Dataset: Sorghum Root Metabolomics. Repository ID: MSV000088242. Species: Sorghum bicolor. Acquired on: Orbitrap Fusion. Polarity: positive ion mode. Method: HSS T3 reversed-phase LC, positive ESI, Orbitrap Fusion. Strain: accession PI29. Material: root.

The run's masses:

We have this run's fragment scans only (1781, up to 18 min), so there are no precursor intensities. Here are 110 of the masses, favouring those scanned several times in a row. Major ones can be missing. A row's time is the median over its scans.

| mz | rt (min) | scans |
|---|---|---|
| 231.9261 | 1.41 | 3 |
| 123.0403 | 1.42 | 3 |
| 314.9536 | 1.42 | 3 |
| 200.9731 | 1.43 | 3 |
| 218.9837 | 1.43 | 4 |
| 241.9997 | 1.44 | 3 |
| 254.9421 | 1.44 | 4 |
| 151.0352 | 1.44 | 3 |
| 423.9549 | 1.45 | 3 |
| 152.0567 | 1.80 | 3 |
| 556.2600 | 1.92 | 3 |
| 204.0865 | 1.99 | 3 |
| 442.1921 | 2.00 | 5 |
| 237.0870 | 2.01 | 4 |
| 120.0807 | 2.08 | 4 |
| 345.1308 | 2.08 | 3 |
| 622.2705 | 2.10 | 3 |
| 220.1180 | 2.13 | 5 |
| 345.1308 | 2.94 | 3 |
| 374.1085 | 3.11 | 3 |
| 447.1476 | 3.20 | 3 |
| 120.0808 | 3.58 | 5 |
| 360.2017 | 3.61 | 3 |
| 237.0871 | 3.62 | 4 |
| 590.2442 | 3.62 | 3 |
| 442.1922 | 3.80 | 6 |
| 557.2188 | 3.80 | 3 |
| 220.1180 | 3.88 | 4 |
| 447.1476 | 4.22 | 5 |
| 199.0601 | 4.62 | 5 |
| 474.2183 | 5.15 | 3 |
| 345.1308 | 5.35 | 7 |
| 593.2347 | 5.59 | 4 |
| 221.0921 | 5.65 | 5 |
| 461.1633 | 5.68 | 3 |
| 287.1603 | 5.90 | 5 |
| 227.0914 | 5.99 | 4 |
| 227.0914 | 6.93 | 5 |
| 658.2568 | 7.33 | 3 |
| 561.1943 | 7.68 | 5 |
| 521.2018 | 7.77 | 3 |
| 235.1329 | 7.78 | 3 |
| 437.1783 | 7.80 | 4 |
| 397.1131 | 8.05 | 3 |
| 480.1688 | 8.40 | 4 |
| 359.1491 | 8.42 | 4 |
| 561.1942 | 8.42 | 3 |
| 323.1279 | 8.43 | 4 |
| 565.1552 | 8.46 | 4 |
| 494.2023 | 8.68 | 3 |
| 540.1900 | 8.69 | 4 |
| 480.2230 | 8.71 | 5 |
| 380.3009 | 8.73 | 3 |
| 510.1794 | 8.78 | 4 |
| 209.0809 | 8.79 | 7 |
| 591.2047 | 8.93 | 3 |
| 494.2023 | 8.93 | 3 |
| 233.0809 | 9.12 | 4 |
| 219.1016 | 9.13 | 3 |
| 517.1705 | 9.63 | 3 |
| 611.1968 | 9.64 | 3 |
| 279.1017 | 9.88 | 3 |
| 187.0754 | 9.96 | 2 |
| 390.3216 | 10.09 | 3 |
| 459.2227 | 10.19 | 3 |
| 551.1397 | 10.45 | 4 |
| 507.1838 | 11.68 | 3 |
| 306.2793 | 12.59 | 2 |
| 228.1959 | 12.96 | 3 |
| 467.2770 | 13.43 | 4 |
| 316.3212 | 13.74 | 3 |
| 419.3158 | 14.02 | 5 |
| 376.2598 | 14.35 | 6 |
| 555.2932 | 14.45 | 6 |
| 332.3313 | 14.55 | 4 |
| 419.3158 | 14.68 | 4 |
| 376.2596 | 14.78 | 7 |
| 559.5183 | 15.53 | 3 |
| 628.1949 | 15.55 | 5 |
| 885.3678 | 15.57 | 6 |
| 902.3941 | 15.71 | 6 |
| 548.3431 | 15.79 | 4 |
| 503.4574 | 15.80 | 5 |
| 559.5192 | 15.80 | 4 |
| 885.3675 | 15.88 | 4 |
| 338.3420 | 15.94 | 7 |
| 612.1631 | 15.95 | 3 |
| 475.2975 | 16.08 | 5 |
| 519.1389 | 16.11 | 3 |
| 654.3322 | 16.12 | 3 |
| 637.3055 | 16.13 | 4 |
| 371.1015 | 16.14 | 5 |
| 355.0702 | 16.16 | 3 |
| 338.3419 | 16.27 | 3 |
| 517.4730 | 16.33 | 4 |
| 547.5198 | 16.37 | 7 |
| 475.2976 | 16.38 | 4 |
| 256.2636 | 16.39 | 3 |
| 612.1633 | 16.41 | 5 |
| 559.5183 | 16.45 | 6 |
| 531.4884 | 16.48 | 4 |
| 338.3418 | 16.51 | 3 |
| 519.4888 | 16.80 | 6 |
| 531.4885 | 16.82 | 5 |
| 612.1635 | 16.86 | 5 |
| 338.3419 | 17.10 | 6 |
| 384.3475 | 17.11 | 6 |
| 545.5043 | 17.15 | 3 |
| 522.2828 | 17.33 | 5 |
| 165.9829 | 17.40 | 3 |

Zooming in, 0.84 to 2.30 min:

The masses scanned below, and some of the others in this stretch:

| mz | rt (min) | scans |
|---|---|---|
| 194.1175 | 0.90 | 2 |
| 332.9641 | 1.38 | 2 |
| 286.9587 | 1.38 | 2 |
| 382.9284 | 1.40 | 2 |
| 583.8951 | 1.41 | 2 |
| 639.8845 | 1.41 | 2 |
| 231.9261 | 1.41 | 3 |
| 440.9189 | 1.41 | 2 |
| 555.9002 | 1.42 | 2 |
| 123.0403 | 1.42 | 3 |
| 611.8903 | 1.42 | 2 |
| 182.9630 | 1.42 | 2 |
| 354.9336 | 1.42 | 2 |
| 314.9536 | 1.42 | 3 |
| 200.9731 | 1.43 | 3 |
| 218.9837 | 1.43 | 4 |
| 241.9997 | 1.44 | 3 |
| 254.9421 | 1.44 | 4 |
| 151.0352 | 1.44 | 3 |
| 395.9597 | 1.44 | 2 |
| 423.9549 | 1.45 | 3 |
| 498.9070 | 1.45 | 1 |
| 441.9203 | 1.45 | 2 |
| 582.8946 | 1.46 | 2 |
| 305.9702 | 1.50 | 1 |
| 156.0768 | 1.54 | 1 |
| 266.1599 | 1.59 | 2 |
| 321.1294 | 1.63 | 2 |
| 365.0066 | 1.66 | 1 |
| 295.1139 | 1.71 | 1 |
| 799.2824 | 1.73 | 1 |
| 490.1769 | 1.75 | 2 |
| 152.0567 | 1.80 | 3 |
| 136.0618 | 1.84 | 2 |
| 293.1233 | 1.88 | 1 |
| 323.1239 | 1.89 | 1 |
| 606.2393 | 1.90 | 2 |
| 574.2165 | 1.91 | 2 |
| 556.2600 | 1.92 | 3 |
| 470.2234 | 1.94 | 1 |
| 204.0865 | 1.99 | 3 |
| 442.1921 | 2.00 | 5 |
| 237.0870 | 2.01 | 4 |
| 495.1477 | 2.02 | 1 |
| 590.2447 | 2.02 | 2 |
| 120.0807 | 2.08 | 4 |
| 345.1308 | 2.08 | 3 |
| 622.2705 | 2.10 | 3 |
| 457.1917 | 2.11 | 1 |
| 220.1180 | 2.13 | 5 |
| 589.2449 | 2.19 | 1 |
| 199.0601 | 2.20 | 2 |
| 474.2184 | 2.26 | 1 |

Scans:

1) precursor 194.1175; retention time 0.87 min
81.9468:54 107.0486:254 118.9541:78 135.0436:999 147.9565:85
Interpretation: The ion is C11H16NO2+.
Fragment ions: m/z 135.0436 C8H7O2+ loss of C3H9N; m/z 107.0486 C7H7O+ loss of C4H9NO

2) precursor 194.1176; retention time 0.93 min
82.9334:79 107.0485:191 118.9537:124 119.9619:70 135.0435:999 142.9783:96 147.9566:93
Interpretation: The ion is C11H16NO2+.
Fragment ions: m/z 135.0435 C8H7O2+ loss of C3H9N; m/z 107.0485 C7H7O+ loss of C4H9NO

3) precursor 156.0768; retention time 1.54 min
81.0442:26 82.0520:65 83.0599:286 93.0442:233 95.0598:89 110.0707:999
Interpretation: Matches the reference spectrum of histidine. Formula C6H9N3O2, ion [M+H]+, structure C(N)(Cc1cnc[nH]1)C(=O)O. Class: Organic acids and derivatives > Carboxylic acids and derivatives.
Fragment ions: m/z 110.0707 C5H8N3+ histidine immonium; m/z 95.0598 C5H7N2+ loss of CH3NO2; m/z 93.0442 C5H5N2+ loss of CH5NO2; m/z 83.0599 C4H7N2+ from *Cc1cnc[nH]1

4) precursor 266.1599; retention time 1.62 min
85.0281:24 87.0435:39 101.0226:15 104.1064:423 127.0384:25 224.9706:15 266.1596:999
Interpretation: The ion is C11H24NO6+. Class: Organooxygen compounds.
Fragment ions: m/z 266.1596 C11H24NO6+ (precursor); m/z 127.0384 C6H7O3+; m/z 104.1064 C5H14NO+; m/z 87.0435 C4H7O2+; m/z 85.0281 C4H5O2+

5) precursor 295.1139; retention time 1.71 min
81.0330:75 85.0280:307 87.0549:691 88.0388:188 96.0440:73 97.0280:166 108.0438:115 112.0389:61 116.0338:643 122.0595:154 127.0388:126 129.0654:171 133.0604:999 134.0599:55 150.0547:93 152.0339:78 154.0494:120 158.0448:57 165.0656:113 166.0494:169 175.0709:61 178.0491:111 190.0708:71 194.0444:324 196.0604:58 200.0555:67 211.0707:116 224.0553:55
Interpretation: Likely formula C10H18N2O8 ([M+H]+, ion C10H19N2O8+). Class: Carboxylic acids and derivatives.
Fragment ions: m/z 224.0553 C10H10NO5+; m/z 211.0707 C9H11N2O4+; m/z 200.0555 C8H10NO5+; m/z 196.0604 C9H10NO4+; m/z 194.0444 C9H8NO4+; m/z 190.0708 C7H12NO5+; m/z 178.0491 C9H8NO3+; m/z 175.0709 C6H11N2O4+; m/z 166.0494 C8H8NO3+; m/z 165.0656 C8H9N2O2+; m/z 158.0448 C6H8NO4+; m/z 154.0494 C7H8NO3+; m/z 152.0339 C7H6NO3+; m/z 150.0547 C8H8NO2+; m/z 134.0599 C8H8NO+; m/z 133.0604 C4H9N2O3+; m/z 129.0654 C5H9N2O2+; m/z 127.0388 C6H7O3+; m/z 122.0595 C7H8NO+; m/z 116.0338 C4H6NO3+; m/z 112.0389 C5H6NO2+; m/z 108.0438 C6H6NO+; m/z 97.0280 C5H5O2+; m/z 96.0440 C5H6NO+; m/z 88.0388 C3H6NO2+; m/z 87.0549 C3H7N2O+; m/z 85.0280 C4H5O2+; m/z 81.0330 C5H5O+
Candidates for C10H18N2O8 [M+H]+, with the chance of each: NC(=O)CC(NC1OC(CO)C(O)C(O)C1O)C(=O)O: 0.14; other: 0.86

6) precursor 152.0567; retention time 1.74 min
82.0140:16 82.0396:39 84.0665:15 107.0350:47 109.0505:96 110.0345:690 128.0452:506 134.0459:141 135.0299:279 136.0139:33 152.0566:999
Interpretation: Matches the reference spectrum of guanine. Formula C5H5N5O, ion [M+H]+, structure n1c[nH]c2c(=O)nc(N)[nH]c12. Class: Organoheterocyclic compounds / Imidazopyrimidines.
Fragment ions: m/z 152.0566 C5H6N5O+ (precursor); m/z 135.0299 C5H3N4O+ loss of NH3; m/z 134.0459 C5H4N5+ loss of H2O; m/z 110.0345 C4H4N3O+ loss of CH2N2; m/z 109.0505 C4H5N4+ loss of HNCO

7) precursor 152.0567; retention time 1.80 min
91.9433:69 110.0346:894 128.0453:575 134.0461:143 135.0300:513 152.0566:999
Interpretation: The ion is C5H6N5O+. Class: Imidazopyrimidines.
Fragment ions: m/z 152.0566 C5H6N5O+ (precursor); m/z 135.0300 C5H3N4O+ loss of NH3; m/z 134.0461 C5H4N5+ loss of H2O; m/z 110.0346 C4H4N3O+ loss of CH2N2

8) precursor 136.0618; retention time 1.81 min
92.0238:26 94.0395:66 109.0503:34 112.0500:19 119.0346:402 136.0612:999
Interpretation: Formula C5H5N5 ([M+H]+), rings plus double bonds: 6. No structure assigned.
Fragment ions: m/z 136.0612 C5H6N5+ (precursor); m/z 119.0346 C5H3N4+ loss of NH3; m/z 109.0503 C4H5N4+ loss of HCN; m/z 94.0395 C4H4N3+ loss of CH2N2; m/z 92.0238 C4H2N3+ loss of CH4N2

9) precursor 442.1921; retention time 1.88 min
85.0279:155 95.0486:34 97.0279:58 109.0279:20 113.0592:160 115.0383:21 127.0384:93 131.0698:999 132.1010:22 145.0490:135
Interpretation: Likely formula C17H28O12 ([M+NH4]+, ion C17H32NO12+).
Fragment ions: m/z 145.0490 C6H9O4+; m/z 131.0698 C6H11O3+; m/z 127.0384 C6H7O3+; m/z 113.0592 C6H9O2+; m/z 97.0279 C5H5O2+; m/z 85.0279 C4H5O2+

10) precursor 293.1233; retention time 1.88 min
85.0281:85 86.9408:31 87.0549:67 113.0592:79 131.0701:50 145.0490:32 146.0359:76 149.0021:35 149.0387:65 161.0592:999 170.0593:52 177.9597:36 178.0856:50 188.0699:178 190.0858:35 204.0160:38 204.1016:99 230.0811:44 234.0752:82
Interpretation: By mass alone: 131.0701 C6H11O3+, 113.0592 C6H9O2+, 87.0549 C3H7N2O+, 85.0281 C4H5O2+.

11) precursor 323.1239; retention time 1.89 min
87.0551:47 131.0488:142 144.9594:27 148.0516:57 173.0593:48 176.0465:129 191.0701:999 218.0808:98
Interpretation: Likely formula C15H18N2O6 ([M+H]+, ion C15H19N2O6+). Class: Carboxylic acids and derivatives.
Fragment ions: m/z 218.0808 C12H12NO3+; m/z 191.0701 C11H11O3+; m/z 176.0465 C10H8O3+•; m/z 173.0593 C11H9O2+; m/z 131.0488 C9H7O+; m/z 87.0551 C3H7N2O+

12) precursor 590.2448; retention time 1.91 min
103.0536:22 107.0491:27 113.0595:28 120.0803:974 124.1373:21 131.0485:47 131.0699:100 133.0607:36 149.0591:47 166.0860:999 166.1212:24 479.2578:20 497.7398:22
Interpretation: The ion is C26H40NO14+. Class: Carboxylic acids and derivatives.
Fragment ions: m/z 166.0860 C9H12NO2+; m/z 149.0591 C9H9O2+; m/z 131.0699 C6H11O3+; m/z 131.0485 C9H7O+; m/z 120.0803 C8H10N+

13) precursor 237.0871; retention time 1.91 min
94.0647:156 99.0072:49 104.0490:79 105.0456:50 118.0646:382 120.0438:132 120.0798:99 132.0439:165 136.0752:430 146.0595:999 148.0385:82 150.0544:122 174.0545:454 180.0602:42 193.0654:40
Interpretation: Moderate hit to Formylkynurenine, c1cccc(C(=O)CC(N)C(=O)O)c1NC=O; C11H12N2O4 as [M+H]+. The formula is firmer than the structure. Compound class: Organic oxygen compounds > Organooxygen compounds.
Fragment ions: m/z 174.0545 C10H8NO2+ loss of CH5NO2; m/z 150.0544 C8H8NO2+ loss of C3H5NO2; m/z 148.0385 C8H6NO2+ loss of C3H7NO2; m/z 146.0595 C9H8NO+ loss of C2H5NO3; m/z 136.0752 C8H10NO+; m/z 132.0439 C8H6NO+; m/z 120.0438 C7H6NO+; m/z 118.0646 C8H8N+; m/z 104.0490 C7H6N+; m/z 99.0072 C4H3O3+; m/z 94.0647 C6H8N+

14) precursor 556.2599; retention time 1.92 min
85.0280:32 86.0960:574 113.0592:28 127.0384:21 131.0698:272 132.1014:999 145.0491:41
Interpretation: Tentative composition C23H42NO14+.
Fragment ions: m/z 145.0491 C6H9O4+; m/z 132.1014 C6H14NO2+; m/z 131.0698 C6H11O3+; m/z 86.0960 C5H12N+

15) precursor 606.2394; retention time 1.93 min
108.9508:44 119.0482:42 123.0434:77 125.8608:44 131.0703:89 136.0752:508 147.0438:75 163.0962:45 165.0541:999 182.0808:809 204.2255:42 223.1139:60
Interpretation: Tentative composition C26H40NO15+.
Fragment ions: m/z 182.0808 C9H12NO3+; m/z 165.0541 C9H9O3+; m/z 163.0962 C7H15O4+; m/z 147.0438 C9H7O2+; m/z 136.0752 C8H10NO+; m/z 131.0703 C6H11O3+; m/z 123.0434 C7H7O2+; m/z 119.0482 C8H7O+

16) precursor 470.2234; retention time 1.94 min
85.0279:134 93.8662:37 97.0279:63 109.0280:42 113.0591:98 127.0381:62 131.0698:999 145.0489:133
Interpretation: Likely formula C19H32O12 ([M+NH4]+, ion C19H36NO12+).
Fragment ions: m/z 145.0489 C6H9O4+; m/z 131.0698 C6H11O3+; m/z 127.0381 C6H7O3+; m/z 113.0591 C6H9O2+; m/z 109.0280 C6H5O2+; m/z 97.0279 C5H5O2+; m/z 85.0279 C4H5O2+

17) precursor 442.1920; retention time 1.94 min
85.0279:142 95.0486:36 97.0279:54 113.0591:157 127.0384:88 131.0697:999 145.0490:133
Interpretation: Likely formula C17H28O12 ([M+NH4]+, ion C17H32NO12+).
Fragment ions: m/z 145.0490 C6H9O4+; m/z 131.0697 C6H11O3+; m/z 127.0384 C6H7O3+; m/z 113.0591 C6H9O2+; m/z 97.0279 C5H5O2+; m/z 85.0279 C4H5O2+

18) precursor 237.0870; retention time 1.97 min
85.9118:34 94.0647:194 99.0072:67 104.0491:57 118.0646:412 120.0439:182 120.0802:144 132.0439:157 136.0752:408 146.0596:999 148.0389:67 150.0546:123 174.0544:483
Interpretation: Formula C11H12N2O4, ion [M+H]+. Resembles Formylkynurenine (NC(CC(=O)c1ccccc1NC=O)C(=O)O) but not peak for peak; possibly an isomer. Belongs to Organooxygen compounds.
Fragment ions: m/z 174.0544 C10H8NO2+ loss of CH5NO2; m/z 150.0546 C8H8NO2+ loss of C3H5NO2; m/z 148.0389 C8H6NO2+ loss of C3H7NO2; m/z 146.0596 C9H8NO+ loss of C2H5NO3; m/z 136.0752 C8H10NO+; m/z 132.0439 C8H6NO+; m/z 120.0439 C7H6NO+; m/z 118.0646 C8H8N+; m/z 104.0491 C7H6N+; m/z 99.0072 C4H3O3+; m/z 94.0647 C6H8N+

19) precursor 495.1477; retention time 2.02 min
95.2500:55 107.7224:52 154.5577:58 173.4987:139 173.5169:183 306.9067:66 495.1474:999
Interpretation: Tentative composition C22H24N4NaO8+. Another ion of the same compound would help confirm this.

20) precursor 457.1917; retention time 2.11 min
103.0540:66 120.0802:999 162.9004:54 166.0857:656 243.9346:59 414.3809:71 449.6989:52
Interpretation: By mass alone: 166.0857 C9H12NO2+, 120.0802 C8H10N+, 103.0540 C8H7+. Commonly read as 120.0802 (phenylalanine immonium), though other structures fit. Formula candidates: C31H25N2O2+, score 0.10.

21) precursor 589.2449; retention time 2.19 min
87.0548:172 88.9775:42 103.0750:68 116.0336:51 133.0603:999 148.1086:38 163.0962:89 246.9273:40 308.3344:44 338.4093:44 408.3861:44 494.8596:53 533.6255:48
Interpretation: By mass alone: 163.0962 C7H15O4+, 116.0336 C4H6NO3+, 103.0750 C5H11O2+, 87.0548 C3H7N2O+. Formula candidates: C22H41N2O16+, score 0.33.

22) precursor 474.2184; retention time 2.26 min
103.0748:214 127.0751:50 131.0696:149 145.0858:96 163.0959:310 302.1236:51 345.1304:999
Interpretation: Likely formula C18H32O13 ([M+NH4]+, ion C18H36NO13+). Some main peaks are unassigned, so the spectrum may be mixed.

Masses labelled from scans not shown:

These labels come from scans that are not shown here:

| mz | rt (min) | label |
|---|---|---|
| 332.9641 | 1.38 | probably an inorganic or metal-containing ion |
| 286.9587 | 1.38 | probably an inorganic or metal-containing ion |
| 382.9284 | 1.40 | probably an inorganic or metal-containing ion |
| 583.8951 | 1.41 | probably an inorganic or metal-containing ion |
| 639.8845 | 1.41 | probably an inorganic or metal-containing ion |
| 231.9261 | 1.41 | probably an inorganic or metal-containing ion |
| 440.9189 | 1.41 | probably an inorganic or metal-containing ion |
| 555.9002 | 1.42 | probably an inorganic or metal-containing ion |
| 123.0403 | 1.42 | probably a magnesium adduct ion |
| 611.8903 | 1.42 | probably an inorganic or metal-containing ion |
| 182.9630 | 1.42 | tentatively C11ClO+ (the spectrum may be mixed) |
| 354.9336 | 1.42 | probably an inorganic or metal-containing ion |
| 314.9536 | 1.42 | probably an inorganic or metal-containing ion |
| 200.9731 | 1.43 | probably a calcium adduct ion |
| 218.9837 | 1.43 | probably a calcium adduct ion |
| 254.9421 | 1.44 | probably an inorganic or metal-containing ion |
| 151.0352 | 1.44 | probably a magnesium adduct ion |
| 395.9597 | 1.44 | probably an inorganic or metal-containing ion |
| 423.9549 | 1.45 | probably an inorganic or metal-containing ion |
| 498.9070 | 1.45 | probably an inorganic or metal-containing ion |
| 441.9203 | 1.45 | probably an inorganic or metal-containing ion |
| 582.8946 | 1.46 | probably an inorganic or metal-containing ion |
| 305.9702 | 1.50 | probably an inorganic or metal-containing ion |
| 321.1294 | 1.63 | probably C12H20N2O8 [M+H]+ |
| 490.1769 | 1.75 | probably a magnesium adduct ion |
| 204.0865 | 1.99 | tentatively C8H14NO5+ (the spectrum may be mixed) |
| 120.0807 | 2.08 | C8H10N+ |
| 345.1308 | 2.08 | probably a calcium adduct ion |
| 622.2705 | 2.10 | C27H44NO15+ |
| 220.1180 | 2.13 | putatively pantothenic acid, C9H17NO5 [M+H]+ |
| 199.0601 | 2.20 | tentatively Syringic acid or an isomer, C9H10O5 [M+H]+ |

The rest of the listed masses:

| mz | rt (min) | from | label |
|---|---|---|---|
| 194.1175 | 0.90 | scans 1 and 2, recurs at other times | C11H16NO2+ (perhaps background, or a peak's tail) |
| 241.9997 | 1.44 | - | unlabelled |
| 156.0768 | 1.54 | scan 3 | putatively histidine, C6H9N3O2 [M+H]+ |
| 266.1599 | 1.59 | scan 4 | C11H24NO6+ |
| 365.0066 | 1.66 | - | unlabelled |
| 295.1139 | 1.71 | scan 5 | probably C10H18N2O8 [M+H]+ |
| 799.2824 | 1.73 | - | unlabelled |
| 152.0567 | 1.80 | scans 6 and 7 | putatively guanine, C5H5N5O [M+H]+ |
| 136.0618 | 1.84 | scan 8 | probably C5H5N5 [M+H]+ |
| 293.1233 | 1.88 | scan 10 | unlabelled |
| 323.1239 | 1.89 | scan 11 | probably C15H18N2O6 [M+H]+ |
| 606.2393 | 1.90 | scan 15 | tentatively C26H40NO15+ |
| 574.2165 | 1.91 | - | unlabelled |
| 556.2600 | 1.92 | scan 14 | tentatively C23H42NO14+ |
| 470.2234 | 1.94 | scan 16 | probably C19H32O12 [M+NH4]+ |
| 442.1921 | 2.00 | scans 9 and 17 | probably C17H28O12 [M+NH4]+ |
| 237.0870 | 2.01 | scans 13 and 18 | tentatively Formylkynurenine or an isomer, C11H12N2O4 [M+H]+ |
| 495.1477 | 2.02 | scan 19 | tentatively C22H24N4NaO8+ |
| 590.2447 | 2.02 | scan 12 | C26H40NO14+ |
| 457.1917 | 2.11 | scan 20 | unlabelled |
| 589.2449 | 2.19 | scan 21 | unlabelled |
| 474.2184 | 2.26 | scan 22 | probably C18H32O13 [M+NH4]+ (the spectrum may be mixed) |